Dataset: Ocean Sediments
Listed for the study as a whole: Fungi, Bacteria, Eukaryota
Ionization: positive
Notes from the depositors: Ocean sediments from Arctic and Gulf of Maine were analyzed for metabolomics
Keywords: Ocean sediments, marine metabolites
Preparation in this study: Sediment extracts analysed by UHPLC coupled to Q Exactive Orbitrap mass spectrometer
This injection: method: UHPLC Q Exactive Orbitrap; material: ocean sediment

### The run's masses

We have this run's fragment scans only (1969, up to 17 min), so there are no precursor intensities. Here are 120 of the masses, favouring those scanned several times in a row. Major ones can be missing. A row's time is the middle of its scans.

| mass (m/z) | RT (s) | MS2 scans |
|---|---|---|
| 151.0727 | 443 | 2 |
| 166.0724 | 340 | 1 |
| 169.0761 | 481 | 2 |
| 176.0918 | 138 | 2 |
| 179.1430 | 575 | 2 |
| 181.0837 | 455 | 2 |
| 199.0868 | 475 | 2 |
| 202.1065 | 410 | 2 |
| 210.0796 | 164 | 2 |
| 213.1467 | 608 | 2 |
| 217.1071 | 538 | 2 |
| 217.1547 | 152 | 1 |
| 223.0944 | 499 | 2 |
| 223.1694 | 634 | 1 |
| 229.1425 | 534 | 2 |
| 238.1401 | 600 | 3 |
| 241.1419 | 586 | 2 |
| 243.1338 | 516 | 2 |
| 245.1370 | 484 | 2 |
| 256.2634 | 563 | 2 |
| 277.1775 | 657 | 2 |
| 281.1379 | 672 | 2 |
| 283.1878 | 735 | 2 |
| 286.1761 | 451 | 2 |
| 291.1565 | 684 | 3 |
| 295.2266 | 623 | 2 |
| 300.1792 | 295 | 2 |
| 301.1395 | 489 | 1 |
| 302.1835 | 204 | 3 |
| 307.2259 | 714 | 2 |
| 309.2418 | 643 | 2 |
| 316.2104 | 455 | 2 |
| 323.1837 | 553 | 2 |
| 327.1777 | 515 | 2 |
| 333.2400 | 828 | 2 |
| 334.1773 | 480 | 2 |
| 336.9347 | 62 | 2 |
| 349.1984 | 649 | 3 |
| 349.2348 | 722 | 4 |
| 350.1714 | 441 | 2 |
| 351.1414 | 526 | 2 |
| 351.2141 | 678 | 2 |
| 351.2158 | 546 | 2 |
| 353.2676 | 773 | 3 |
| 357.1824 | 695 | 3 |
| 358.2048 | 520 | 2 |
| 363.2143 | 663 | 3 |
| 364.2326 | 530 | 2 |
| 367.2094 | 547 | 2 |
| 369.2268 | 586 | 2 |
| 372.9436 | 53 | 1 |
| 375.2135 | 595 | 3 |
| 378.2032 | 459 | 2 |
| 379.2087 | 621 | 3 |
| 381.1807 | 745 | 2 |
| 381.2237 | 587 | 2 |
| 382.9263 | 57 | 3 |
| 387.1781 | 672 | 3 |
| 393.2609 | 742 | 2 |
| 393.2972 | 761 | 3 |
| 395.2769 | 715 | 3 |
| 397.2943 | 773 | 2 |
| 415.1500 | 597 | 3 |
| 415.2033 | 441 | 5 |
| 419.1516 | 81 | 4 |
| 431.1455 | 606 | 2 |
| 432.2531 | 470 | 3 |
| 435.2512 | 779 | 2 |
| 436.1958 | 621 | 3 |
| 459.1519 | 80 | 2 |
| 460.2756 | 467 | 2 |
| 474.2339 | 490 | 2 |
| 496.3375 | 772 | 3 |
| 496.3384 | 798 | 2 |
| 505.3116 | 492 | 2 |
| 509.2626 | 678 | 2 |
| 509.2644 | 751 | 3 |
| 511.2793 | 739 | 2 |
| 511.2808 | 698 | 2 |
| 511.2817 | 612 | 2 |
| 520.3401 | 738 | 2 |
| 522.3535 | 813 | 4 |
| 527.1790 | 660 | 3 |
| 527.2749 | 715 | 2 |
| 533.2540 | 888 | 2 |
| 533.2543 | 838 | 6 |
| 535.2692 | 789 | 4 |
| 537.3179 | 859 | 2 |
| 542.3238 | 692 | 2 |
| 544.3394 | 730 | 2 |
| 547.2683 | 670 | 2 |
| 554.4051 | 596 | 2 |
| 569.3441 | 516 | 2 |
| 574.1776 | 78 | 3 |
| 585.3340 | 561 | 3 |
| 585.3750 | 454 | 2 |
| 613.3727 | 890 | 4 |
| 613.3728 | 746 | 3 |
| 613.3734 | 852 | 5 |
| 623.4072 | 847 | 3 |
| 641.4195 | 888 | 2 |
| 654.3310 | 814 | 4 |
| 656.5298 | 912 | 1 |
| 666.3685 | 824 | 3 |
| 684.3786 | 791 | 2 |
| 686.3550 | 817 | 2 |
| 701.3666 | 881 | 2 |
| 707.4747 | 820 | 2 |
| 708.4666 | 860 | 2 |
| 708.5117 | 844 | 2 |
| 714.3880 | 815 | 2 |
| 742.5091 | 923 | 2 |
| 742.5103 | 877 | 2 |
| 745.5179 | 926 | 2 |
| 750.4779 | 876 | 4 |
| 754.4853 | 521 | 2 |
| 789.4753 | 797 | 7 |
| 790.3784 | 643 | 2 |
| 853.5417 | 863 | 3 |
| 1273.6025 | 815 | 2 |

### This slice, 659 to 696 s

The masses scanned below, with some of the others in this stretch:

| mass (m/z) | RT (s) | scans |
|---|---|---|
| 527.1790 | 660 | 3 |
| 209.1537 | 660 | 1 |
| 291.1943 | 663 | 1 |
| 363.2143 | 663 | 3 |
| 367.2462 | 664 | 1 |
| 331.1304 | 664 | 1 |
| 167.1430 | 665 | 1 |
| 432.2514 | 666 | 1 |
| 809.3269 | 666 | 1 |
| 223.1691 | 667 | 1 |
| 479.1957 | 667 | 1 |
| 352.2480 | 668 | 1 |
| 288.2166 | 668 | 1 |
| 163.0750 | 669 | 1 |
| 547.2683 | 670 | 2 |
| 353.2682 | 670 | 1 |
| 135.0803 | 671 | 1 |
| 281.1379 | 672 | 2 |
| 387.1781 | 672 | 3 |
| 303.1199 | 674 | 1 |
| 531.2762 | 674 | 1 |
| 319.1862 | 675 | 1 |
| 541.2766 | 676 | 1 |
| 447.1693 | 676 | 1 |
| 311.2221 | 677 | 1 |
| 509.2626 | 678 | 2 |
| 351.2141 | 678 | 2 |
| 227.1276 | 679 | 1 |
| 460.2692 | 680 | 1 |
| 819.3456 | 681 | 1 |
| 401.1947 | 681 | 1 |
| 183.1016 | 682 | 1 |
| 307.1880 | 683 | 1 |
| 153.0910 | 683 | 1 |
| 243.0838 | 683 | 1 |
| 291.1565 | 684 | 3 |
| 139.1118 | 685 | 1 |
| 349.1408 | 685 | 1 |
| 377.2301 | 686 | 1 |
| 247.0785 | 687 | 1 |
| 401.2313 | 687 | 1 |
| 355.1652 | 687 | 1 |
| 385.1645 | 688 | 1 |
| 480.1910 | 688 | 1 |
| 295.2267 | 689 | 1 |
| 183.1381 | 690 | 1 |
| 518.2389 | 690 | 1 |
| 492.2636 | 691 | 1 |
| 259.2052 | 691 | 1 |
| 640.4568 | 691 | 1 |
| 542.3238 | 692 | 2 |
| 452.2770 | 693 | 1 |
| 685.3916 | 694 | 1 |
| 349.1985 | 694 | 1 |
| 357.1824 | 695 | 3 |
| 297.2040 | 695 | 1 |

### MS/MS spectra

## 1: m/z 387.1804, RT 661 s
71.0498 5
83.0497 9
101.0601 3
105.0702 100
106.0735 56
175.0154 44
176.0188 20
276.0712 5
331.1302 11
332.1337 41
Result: Ion C22H27O6+, likely [M+H]+ of C22H26O6; structure open. Much of the strong signal is not assigned to this ion.

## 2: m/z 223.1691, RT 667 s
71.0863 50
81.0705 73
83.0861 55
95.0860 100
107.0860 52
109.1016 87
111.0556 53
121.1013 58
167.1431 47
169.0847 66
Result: Composition C14H23O2+; not identified further. Confidence 0.99.
Peak assignments: 71.0863 C5H11+; 81.0705 C6H9+; 83.0861 C6H11+; 95.0860 C7H11+; 107.0860 C8H11+; 109.1016 C8H13+; 121.1013 C9H13+; 167.1431 C11H19O+ (loss of C3H4O)

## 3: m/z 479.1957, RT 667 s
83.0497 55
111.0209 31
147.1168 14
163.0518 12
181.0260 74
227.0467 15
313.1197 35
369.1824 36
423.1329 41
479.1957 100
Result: Tentative formulas, best first: C21H37O8P2+ 0.29. Neutral losses: C4H8 to 423.1329. Fragments with one fitting formula: 147.1168 C11H15+, 83.0497 C5H7O+.

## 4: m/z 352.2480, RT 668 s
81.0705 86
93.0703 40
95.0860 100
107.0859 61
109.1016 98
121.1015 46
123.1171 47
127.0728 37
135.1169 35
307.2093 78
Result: Composition C20H34NO4+; not identified further. Confidence 1.00.
Peak assignments: 81.0705 C6H9+; 93.0703 C7H9+; 95.0860 C7H11+; 107.0859 C8H11+; 109.1016 C8H13+; 121.1015 C9H13+; 123.1171 C9H15+; 135.1169 C10H15+

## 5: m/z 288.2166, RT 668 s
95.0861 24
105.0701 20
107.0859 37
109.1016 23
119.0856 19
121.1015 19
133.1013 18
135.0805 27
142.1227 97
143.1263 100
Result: Fragments with one fitting formula: 142.1227 C8H16NO+, 109.1016 C8H13+, 95.0861 C7H11+.

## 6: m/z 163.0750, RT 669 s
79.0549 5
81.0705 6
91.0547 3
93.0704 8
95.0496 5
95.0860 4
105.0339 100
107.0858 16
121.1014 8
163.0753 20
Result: Composition C10H11O2+; not identified further. Confidence 1.00.
Peak assignments: 79.0549 C6H7+ (loss of C4H4O2); 81.0705 C6H9+ (loss of C4H2O2); 93.0704 C7H9+ (loss of C3H2O2); 95.0496 C6H7O+ (loss of C4H4O); 105.0339 C7H5O+ (loss of C3H6O); 107.0858 C8H11+ (loss of C2O2); 163.0753 C10H11O2+ precursor

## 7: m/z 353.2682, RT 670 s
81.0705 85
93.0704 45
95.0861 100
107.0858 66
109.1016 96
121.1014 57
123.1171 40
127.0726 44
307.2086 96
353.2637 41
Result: Fragments with one fitting formula: 123.1171 C9H15+, 121.1014 C9H13+, 109.1016 C8H13+, 107.0858 C8H11+, 95.0861 C7H11+, 93.0704 C7H9+, 81.0705 C6H9+.

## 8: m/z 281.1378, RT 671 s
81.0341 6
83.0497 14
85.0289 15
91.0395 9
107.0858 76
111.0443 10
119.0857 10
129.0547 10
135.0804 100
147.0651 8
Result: Composition C15H21O5+; not identified further. Confidence 0.99.
Candidates for C15H22O6 [M+H-H2O]+, with the chance of each: Cc1ccc(C2OC(CO)C(O)C(C(O)CO)O2)cc1C (0.09); Cc1ccc(C2OCC(O)C(C(O)C(O)CO)O2)c(C)c1 (0.05); other (0.86)
Peak assignments: 81.0341 C5H5O+; 83.0497 C5H7O+; 85.0289 C4H5O2+; 91.0395 C3H7O3+; 107.0858 C8H11+; 111.0443 C6H7O2+; 119.0857 C9H11+; 129.0547 C6H9O3+; 135.0804 C9H11O+; 147.0651 C6H11O4+

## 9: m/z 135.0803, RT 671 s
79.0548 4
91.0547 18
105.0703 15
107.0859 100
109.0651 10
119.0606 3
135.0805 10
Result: Composition C9H11O+; not identified further. Confidence 1.00. Likely class: Benzene and substituted derivatives.
Peak assignments: 79.0548 C6H7+ (loss of C3H4O); 91.0547 C7H7+ (loss of C2H4O); 105.0703 C8H9+ (loss of CH2O); 107.0859 C8H11+ (loss of CO); 109.0651 C7H9O+ (loss of C2H2); 135.0805 C9H11O+ precursor

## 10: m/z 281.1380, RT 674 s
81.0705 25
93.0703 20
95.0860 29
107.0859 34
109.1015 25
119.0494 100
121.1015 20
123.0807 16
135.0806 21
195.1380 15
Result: Composition C15H21O5+; not identified further. Confidence 0.99.
Peak assignments: 81.0705 C6H9+; 93.0703 C7H9+; 95.0860 C7H11+; 107.0859 C8H11+; 109.1015 C8H13+; 119.0494 C8H7O+; 121.1015 C9H13+; 123.0807 C8H11O+; 135.0806 C9H11O+; 195.1380 C12H19O2+ (loss of C3H2O3)

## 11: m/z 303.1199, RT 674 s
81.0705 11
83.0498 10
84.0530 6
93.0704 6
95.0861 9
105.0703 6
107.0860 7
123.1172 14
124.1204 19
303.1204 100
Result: Ion C15H20NaO5+, likely [M+Na]+ of C15H20O5; structure open. A better scan would help confirm this. Confidence 0.81.
Peak assignments: 81.0705 C6H9+; 83.0498 C5H7O+; 93.0704 C7H9+; 95.0861 C7H11+; 105.0703 C8H9+; 107.0860 C8H11+; 123.1172 C9H15+; 303.1204 C15H20NaO5+ precursor

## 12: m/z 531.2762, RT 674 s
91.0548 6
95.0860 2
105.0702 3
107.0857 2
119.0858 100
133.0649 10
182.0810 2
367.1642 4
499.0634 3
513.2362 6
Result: Tentative formulas, best first: C21H43N2O13+ 0.23. Fragments with one fitting formula: 119.0858 C9H11+, 91.0548 C7H7+.

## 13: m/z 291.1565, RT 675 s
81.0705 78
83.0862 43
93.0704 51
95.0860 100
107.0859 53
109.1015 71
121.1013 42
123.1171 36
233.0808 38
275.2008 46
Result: Ion C15H24NaO4+, likely [M+Na]+ of C15H24O4; structure open. Confidence 0.89.
Peak assignments: 81.0705 C6H9+; 83.0862 C6H11+; 93.0704 C7H9+; 95.0860 C7H11+; 107.0859 C8H11+; 109.1015 C8H13+; 121.1013 C9H13+; 123.1171 C9H15+

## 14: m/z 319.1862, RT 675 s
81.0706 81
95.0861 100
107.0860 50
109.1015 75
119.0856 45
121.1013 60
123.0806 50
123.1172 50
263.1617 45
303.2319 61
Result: Ion C14H27N2O6+, likely [M+NH4]+ of C14H23NO6; structure open. Another ion of the same compound would help confirm this. Confidence 0.83.
Peak assignments: 81.0706 C6H9+; 95.0861 C7H11+; 107.0860 C8H11+; 109.1015 C8H13+; 119.0856 C9H11+; 121.1013 C9H13+; 123.0806 C8H11O+; 123.1172 C9H15+; 263.1617 C11H23N2O5+ (loss of C3H4O)

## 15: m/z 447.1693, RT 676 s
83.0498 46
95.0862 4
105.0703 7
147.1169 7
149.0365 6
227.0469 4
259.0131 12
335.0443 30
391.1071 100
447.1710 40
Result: Neutral losses: C4H8 to 391.1071. Fragments with one fitting formula: 147.1169 C11H15+, 105.0703 C8H9+, 83.0498 C5H7O+.

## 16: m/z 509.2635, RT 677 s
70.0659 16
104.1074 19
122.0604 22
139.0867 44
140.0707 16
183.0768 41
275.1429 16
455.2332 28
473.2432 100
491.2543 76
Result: Ion C29H37N2O6+, likely [M+H]+ of C29H36N2O6; structure open. Confidence 0.98.
Peak assignments: 70.0659 C4H8N+; 104.1074 C5H14NO+; 122.0604 C7H8NO+; 139.0867 C7H11N2O+; 140.0707 C7H10NO2+; 183.0768 C8H11N2O3+; 275.1429 C20H19O+; 455.2332 C29H31N2O3+ (loss of 3 H2O); 473.2432 C29H33N2O4+ (loss of 2 H2O); 491.2543 C29H35N2O5+ (loss of H2O)

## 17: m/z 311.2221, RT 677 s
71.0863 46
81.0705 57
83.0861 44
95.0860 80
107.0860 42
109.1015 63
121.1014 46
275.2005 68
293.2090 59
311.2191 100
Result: Composition C18H31O4+; not identified further. Confidence 1.00. Likely class: Fatty Acyls.
Peak assignments: 71.0863 C5H11+; 81.0705 C6H9+; 83.0861 C6H11+; 95.0860 C7H11+; 107.0860 C8H11+; 109.1015 C8H13+; 121.1014 C9H13+; 275.2005 C18H27O2+ (loss of 2 H2O); 311.2191 C18H31O4+ precursor

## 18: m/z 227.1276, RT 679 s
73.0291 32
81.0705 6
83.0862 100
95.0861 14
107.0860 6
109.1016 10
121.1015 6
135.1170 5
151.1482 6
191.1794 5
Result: Tentatively 1,6-Bis(acryloyloxy)hexane, C=CC(=O)OCCCCCCOC(=O)C=C or a related isomer (C12H18O4, [M+H]+). Confidence 0.51.
Candidates for C12H18O4 [M+H]+, with the chance of each: 1,6-Bis(acryloyloxy)hexane, C=CC(=O)OCCCCCCOC(=O)C=C (0.44); (3-methyl-5-prop-2-enoyloxypentyl) prop-2-enoate, C=CC(=O)OCCC(C)CCOC(=O)C=C (0.08); 5-prop-2-enoyloxyhexyl prop-2-enoate, C=CC(=O)OCCCCC(C)OC(=O)C=C (0.04); 2-prop-2-enoyloxyhexyl prop-2-enoate, C=CC(=O)OCC(CCCC)OC(=O)C=C (0.04); other (0.40)
Peak assignments: 73.0291 C3H5O2+; 81.0705 C6H9+; 83.0862 C6H11+; 95.0861 C7H11+; 107.0860 C8H11+; 109.1016 C8H13+; 121.1015 C9H13+; 135.1170 C10H15+ (loss of C2H4O4)

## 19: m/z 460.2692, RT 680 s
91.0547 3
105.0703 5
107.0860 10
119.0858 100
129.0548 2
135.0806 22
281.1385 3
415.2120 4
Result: The ion is best explained as C26H38NO6+.
Peak assignments: 105.0703 C8H9+; 107.0860 C8H11+; 119.0858 C9H11+; 135.0806 C9H11O+; 415.2120 C24H31O6+ (loss of C2H7N)

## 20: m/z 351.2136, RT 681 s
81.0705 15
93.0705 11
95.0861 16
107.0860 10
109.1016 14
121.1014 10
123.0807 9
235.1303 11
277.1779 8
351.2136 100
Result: Ion C18H32NaO5+, likely [M+Na]+ of C18H32O5; structure open. Confidence 0.82.
Peak assignments: 81.0705 C6H9+; 93.0705 C7H9+; 95.0861 C7H11+; 107.0860 C8H11+; 109.1016 C8H13+; 121.1014 C9H13+; 123.0807 C8H11O+; 235.1303 C12H20NaO3+; 277.1779 C15H26NaO3+ (loss of C3H6O2); 351.2136 C18H32NaO5+ precursor

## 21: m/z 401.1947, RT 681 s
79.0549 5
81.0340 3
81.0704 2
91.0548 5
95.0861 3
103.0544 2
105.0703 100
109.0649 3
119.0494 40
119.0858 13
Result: Ion C23H29O6+, likely [M+H]+ of C23H28O6; structure open. Confidence 0.86.
Candidates for C23H28O6 [M+H]+, with the chance of each: CCc1ccc(C2OC3COC(c4ccc(C)cc4)OC3C(C(O)CO)O2)cc1 (0.17); CCc1ccc(C2OCC3OC(c4ccc(C)cc4)OC(C(O)CO)C3O2)cc1 (0.13); Cc1ccc(C2OCC3OC(c4ccc(C)c(C)c4)OC(C(O)CO)C3O2)cc1 (0.10); Cc1ccc(C2OC3COC(c4ccc(C)c(C)c4)OC3C(C(O)CO)O2)cc1 (0.06); other (0.54)
Peak assignments: 79.0549 C6H7+; 91.0548 C7H7+; 105.0703 C8H9+; 119.0494 C8H7O+; 119.0858 C9H11+

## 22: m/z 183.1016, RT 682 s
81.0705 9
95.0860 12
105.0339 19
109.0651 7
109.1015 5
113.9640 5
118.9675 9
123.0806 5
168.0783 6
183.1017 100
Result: Ion C10H15O3+, likely [M+H]+ of C10H14O3; structure open. Confidence 0.80.
Peak assignments: 81.0705 C6H9+; 95.0860 C7H11+ (loss of C3H4O3); 105.0339 C7H5O+; 109.0651 C7H9O+ (loss of C3H6O2); 109.1015 C8H13+ (loss of C2H2O3); 123.0806 C8H11O+ (loss of C2H4O2); 168.0783 C9H12O3+•; 183.1017 C10H15O3+ precursor

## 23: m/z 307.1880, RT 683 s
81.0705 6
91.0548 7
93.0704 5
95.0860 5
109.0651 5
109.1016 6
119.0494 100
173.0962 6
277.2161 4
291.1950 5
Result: Ion C16H28NaO4+, likely [M+Na]+ of C16H28O4; structure open. Confidence 0.80.
Peak assignments: 81.0705 C6H9+; 91.0548 C7H7+; 93.0704 C7H9+; 95.0860 C7H11+; 109.0651 C7H9O+; 109.1016 C8H13+; 119.0494 C8H7O+

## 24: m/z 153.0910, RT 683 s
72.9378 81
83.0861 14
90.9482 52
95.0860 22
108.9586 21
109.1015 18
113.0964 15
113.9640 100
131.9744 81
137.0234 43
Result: Composition C9H13O2+; not identified further. Much of the strong signal is not assigned to this ion.

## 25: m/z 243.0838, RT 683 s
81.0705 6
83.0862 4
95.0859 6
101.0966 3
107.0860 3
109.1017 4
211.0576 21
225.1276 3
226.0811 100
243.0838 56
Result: Ion C15H15OS+, likely [M+H]+ of C15H14OS; structure open. Confidence 0.86.
Candidates for C15H14OS [M+H]+, with the chance of each: 9,9-dimethylthioxanthene 10-oxide, CC1(C)c2ccccc2S(=O)c2ccccc21 (0.10); 2,7-dimethyl-9H-thioxanthene 10-oxide, Cc1ccc2c(c1)Cc1cc(C)ccc1S2=O (0.07); 2-ethyl-8-methyldibenzothiophene 5-oxide, CCc1ccc2c(c1)-c1cc(C)ccc1S2=O (0.04); 1,2-dimethyl-9H-thioxanthene 10-oxide, Cc1ccc2c(c1C)Cc1ccccc1S2=O (0.04); other (0.75)
Peak assignments: 81.0705 C6H9+; 95.0859 C7H11+; 211.0576 C14H11S+ (loss of CH4O); 226.0811 C15H14S+•; 243.0838 C15H15OS+ precursor

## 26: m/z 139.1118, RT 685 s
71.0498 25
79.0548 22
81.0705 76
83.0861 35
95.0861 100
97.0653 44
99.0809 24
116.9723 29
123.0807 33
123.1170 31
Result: Composition C9H15O+; not identified further. Confidence 0.99.
Peak assignments: 71.0498 C4H7O+ (loss of C5H8); 79.0548 C6H7+ (loss of C3H8O); 81.0705 C6H9+ (loss of C3H6O); 83.0861 C6H11+ (loss of C3H4O); 95.0861 C7H11+ (loss of C2H4O); 97.0653 C6H9O+ (loss of C3H6); 99.0809 C6H11O+ (loss of C3H4); 123.0807 C8H11O+ (loss of CH4)

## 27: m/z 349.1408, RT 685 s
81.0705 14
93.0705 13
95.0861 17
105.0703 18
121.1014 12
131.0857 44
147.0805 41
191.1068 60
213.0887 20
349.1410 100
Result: Ion C20H22NaO4+, likely [M+Na]+ of C20H22O4; structure open. Confidence 0.78.
Peak assignments: 81.0705 C6H9+; 93.0705 C7H9+; 95.0861 C7H11+; 105.0703 C8H9+; 121.1014 C9H13+; 131.0857 C10H11+; 147.0805 C10H11O+; 191.1068 C12H15O2+; 213.0887 C12H14NaO2+; 349.1410 C20H22NaO4+ precursor

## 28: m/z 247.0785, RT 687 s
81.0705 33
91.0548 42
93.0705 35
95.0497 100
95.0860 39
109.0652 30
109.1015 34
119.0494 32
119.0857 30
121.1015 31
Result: Tentative formulas, best first: C14H15O2S+ 0.82; C8H16NaO7+ 0.11. If C14H15O2S+: assigned product ions: 119.0857 C9H11+, 119.0494 C8H7O+, 109.0652 C7H9O+, 95.0860 C7H11+, 95.0497 C6H7O+, 93.0705 C7H9+, 91.0548 C7H7+, 81.0705 C6H9+.

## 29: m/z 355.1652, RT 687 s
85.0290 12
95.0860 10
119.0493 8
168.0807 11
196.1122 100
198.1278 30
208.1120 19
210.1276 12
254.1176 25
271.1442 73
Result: Ion C20H23N2O4+, likely [M+H]+ of C20H22N2O4; structure open. Confidence 0.94.
Peak assignments: 85.0290 C4H5O2+; 95.0860 C7H11+; 119.0493 C8H7O+; 168.0807 C12H10N+; 196.1122 C14H14N+; 198.1278 C14H16N+; 208.1120 C15H14N+; 210.1276 C15H16N+; 254.1176 C16H16NO2+; 271.1442 C16H19N2O2+ (loss of C4H4O2)

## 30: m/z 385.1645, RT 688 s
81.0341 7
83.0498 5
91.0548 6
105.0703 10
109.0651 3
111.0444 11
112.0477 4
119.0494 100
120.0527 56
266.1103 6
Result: Ion C22H25O6+, likely [M+H]+ of C22H24O6; structure open. Confidence 0.89.
Peak assignments: 81.0341 C5H5O+; 83.0498 C5H7O+; 91.0548 C7H7+; 105.0703 C8H9+; 111.0444 C6H7O2+; 119.0494 C8H7O+

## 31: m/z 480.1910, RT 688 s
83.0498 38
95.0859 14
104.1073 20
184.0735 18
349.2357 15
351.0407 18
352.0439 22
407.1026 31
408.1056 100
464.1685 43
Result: Fragments with one fitting formula: 104.1073 C5H14NO+, 95.0859 C7H11+, 83.0498 C5H7O+. Often a marker: 104.1073 (choline); isomers are possible.

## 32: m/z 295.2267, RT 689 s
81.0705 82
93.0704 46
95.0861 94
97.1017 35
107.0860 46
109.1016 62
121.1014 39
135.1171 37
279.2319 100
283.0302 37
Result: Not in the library, but it fragments like FA 18:2;O offset by -2.0157 = -H2. So [M+H]+ of C18H30O3. Treat the relationship as a lead only.
Peak assignments: 81.0705 C6H9+; 93.0704 C7H9+; 95.0861 C7H11+; 97.1017 C7H13+; 107.0860 C8H11+; 109.1016 C8H13+; 121.1014 C9H13+; 135.1171 C10H15+

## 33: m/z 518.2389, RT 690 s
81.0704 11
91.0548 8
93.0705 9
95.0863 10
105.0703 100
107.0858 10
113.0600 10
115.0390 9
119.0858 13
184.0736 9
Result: Tentative formulas, best first: C27H36NO9+ 0.72. If C27H36NO9+: peaks explained: 119.0858 C9H11+, 115.0390 C5H7O3+, 113.0600 C6H9O2+, 107.0858 C8H11+, 105.0703 C8H9+, 95.0863 C7H11+, 93.0705 C7H9+, 91.0548 C7H7+, 81.0704 C6H9+.

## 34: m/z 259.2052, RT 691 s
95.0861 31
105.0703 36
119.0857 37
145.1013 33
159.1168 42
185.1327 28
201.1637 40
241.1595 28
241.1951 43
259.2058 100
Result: Neutral losses: H2O to 241.1951. Fragments with one fitting formula: 159.1168 C12H15+, 145.1013 C11H13+, 119.0857 C9H11+, 105.0703 C8H9+, 95.0861 C7H11+.

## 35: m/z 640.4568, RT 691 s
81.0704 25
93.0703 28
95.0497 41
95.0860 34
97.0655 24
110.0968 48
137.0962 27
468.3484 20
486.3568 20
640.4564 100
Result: Best ion formula, uncertain: C39H62NO6+. Confidence 0.78.
Peak assignments: 81.0704 C6H9+; 93.0703 C7H9+; 95.0497 C6H7O+; 95.0860 C7H11+; 97.0655 C6H9O+; 110.0968 C7H12N+; 137.0962 C9H13O+; 468.3484 C30H46NO3+; 640.4564 C39H62NO6+ precursor

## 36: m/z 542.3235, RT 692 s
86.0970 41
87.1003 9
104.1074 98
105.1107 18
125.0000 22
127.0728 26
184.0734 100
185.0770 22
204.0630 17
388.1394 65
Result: LPC 20:5, C28H48NO7P, [M+H]+; lysophosphatidylcholine by its class-specific fragments. The chain is known only by its carbons and double bonds.
Peak assignments: 86.0970 C5H12N+; 104.1074 C5H14NO+; 125.0000 C2H6O4P+; 184.0734 C5H15NO4P+; 204.0630 C4H15NO6P+

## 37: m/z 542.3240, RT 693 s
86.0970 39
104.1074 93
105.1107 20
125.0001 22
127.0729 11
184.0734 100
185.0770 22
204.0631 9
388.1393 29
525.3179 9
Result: [M+H]+ of LPC 20:5, C28H48NO7P (rule-based lipid annotation).
Peak assignments: 86.0970 C5H12N+; 104.1074 C5H14NO+; 125.0001 C2H6O4P+; 184.0734 C5H15NO4P+; 204.0631 C4H15NO6P+

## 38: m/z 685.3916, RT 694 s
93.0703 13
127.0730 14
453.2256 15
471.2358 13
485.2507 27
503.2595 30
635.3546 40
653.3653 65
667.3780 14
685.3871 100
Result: Neutral losses: CH4O to 653.3653. Fragments with one fitting formula: 93.0703 C7H9+.

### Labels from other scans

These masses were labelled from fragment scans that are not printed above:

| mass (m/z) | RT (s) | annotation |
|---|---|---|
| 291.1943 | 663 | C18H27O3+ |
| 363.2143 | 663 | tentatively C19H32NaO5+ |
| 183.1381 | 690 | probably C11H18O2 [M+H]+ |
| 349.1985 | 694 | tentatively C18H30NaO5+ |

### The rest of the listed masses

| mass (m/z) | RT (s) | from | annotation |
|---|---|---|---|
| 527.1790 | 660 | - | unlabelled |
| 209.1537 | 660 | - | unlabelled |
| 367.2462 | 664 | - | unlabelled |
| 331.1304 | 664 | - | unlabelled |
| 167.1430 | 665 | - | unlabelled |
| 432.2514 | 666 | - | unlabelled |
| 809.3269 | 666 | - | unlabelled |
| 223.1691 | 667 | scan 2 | C14H23O2+ |
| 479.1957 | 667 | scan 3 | unlabelled |
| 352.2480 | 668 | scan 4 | C20H34NO4+ |
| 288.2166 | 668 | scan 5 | unlabelled |
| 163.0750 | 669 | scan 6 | C10H11O2+ |
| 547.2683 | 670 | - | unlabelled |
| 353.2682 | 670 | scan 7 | unlabelled |
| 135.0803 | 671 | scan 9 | C9H11O+ |
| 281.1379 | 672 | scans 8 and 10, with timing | probably [M+H]+ of the molecule that gives 303.1199 (C15H20O5) |
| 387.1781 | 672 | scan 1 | probably C22H26O6 [M+H]+ (the spectrum may be mixed) |
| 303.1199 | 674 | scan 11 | probably C15H20O5 [M+Na]+ |
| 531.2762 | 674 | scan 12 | unlabelled |
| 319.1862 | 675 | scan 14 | probably C14H23NO6 [M+NH4]+ |
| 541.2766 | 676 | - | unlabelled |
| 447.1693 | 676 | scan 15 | unlabelled |
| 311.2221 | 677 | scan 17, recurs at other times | C18H31O4+ (perhaps background, or a peak's tail) |
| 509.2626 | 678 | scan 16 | probably C29H36N2O6 [M+H]+ |
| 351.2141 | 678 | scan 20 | probably C18H32O5 [M+Na]+ |
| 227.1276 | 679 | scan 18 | tentatively 1,6-Bis(acryloyloxy)hexane or an isomer, C12H18O4 [M+H]+, usually a lab contaminant |
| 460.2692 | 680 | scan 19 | C26H38NO6+ |
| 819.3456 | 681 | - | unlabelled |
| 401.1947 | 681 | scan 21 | probably C23H28O6 [M+H]+ |
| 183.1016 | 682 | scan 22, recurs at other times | probably C10H14O3 [M+H]+ (perhaps background, or a peak's tail) |
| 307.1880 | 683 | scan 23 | probably C16H28O4 [M+Na]+ |
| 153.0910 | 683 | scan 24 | probably C9H13O2+ (the spectrum may be mixed) |
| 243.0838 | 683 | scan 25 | probably C15H14OS [M+H]+ |
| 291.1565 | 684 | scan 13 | probably C15H24O4 [M+Na]+ |
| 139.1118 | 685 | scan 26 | C9H15O+ |
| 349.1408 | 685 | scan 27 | probably C20H22O4 [M+Na]+ |
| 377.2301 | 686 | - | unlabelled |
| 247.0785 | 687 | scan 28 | unlabelled |
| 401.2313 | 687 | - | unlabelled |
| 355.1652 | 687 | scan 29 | probably C20H22N2O4 [M+H]+ |
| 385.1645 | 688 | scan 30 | probably C22H24O6 [M+H]+ |
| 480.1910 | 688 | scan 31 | unlabelled |
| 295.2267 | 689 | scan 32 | probably C18H30O3 [M+H]+ |
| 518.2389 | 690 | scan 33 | unlabelled |
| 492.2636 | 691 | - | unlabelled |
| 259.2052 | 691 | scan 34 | unlabelled |
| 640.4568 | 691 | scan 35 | tentatively C39H62NO6+ |
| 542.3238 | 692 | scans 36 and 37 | LPC 20:5, C28H48NO7P [M+H]+ |
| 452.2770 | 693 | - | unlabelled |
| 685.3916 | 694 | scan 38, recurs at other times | unlabelled (perhaps background, or a peak's tail) |
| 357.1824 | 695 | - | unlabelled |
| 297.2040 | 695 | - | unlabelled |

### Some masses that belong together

- At 674 s, 2 masses probably come from one molecule, C15H20O5: 303.1199 [M+Na]+ and 281.1379 [M+H]+.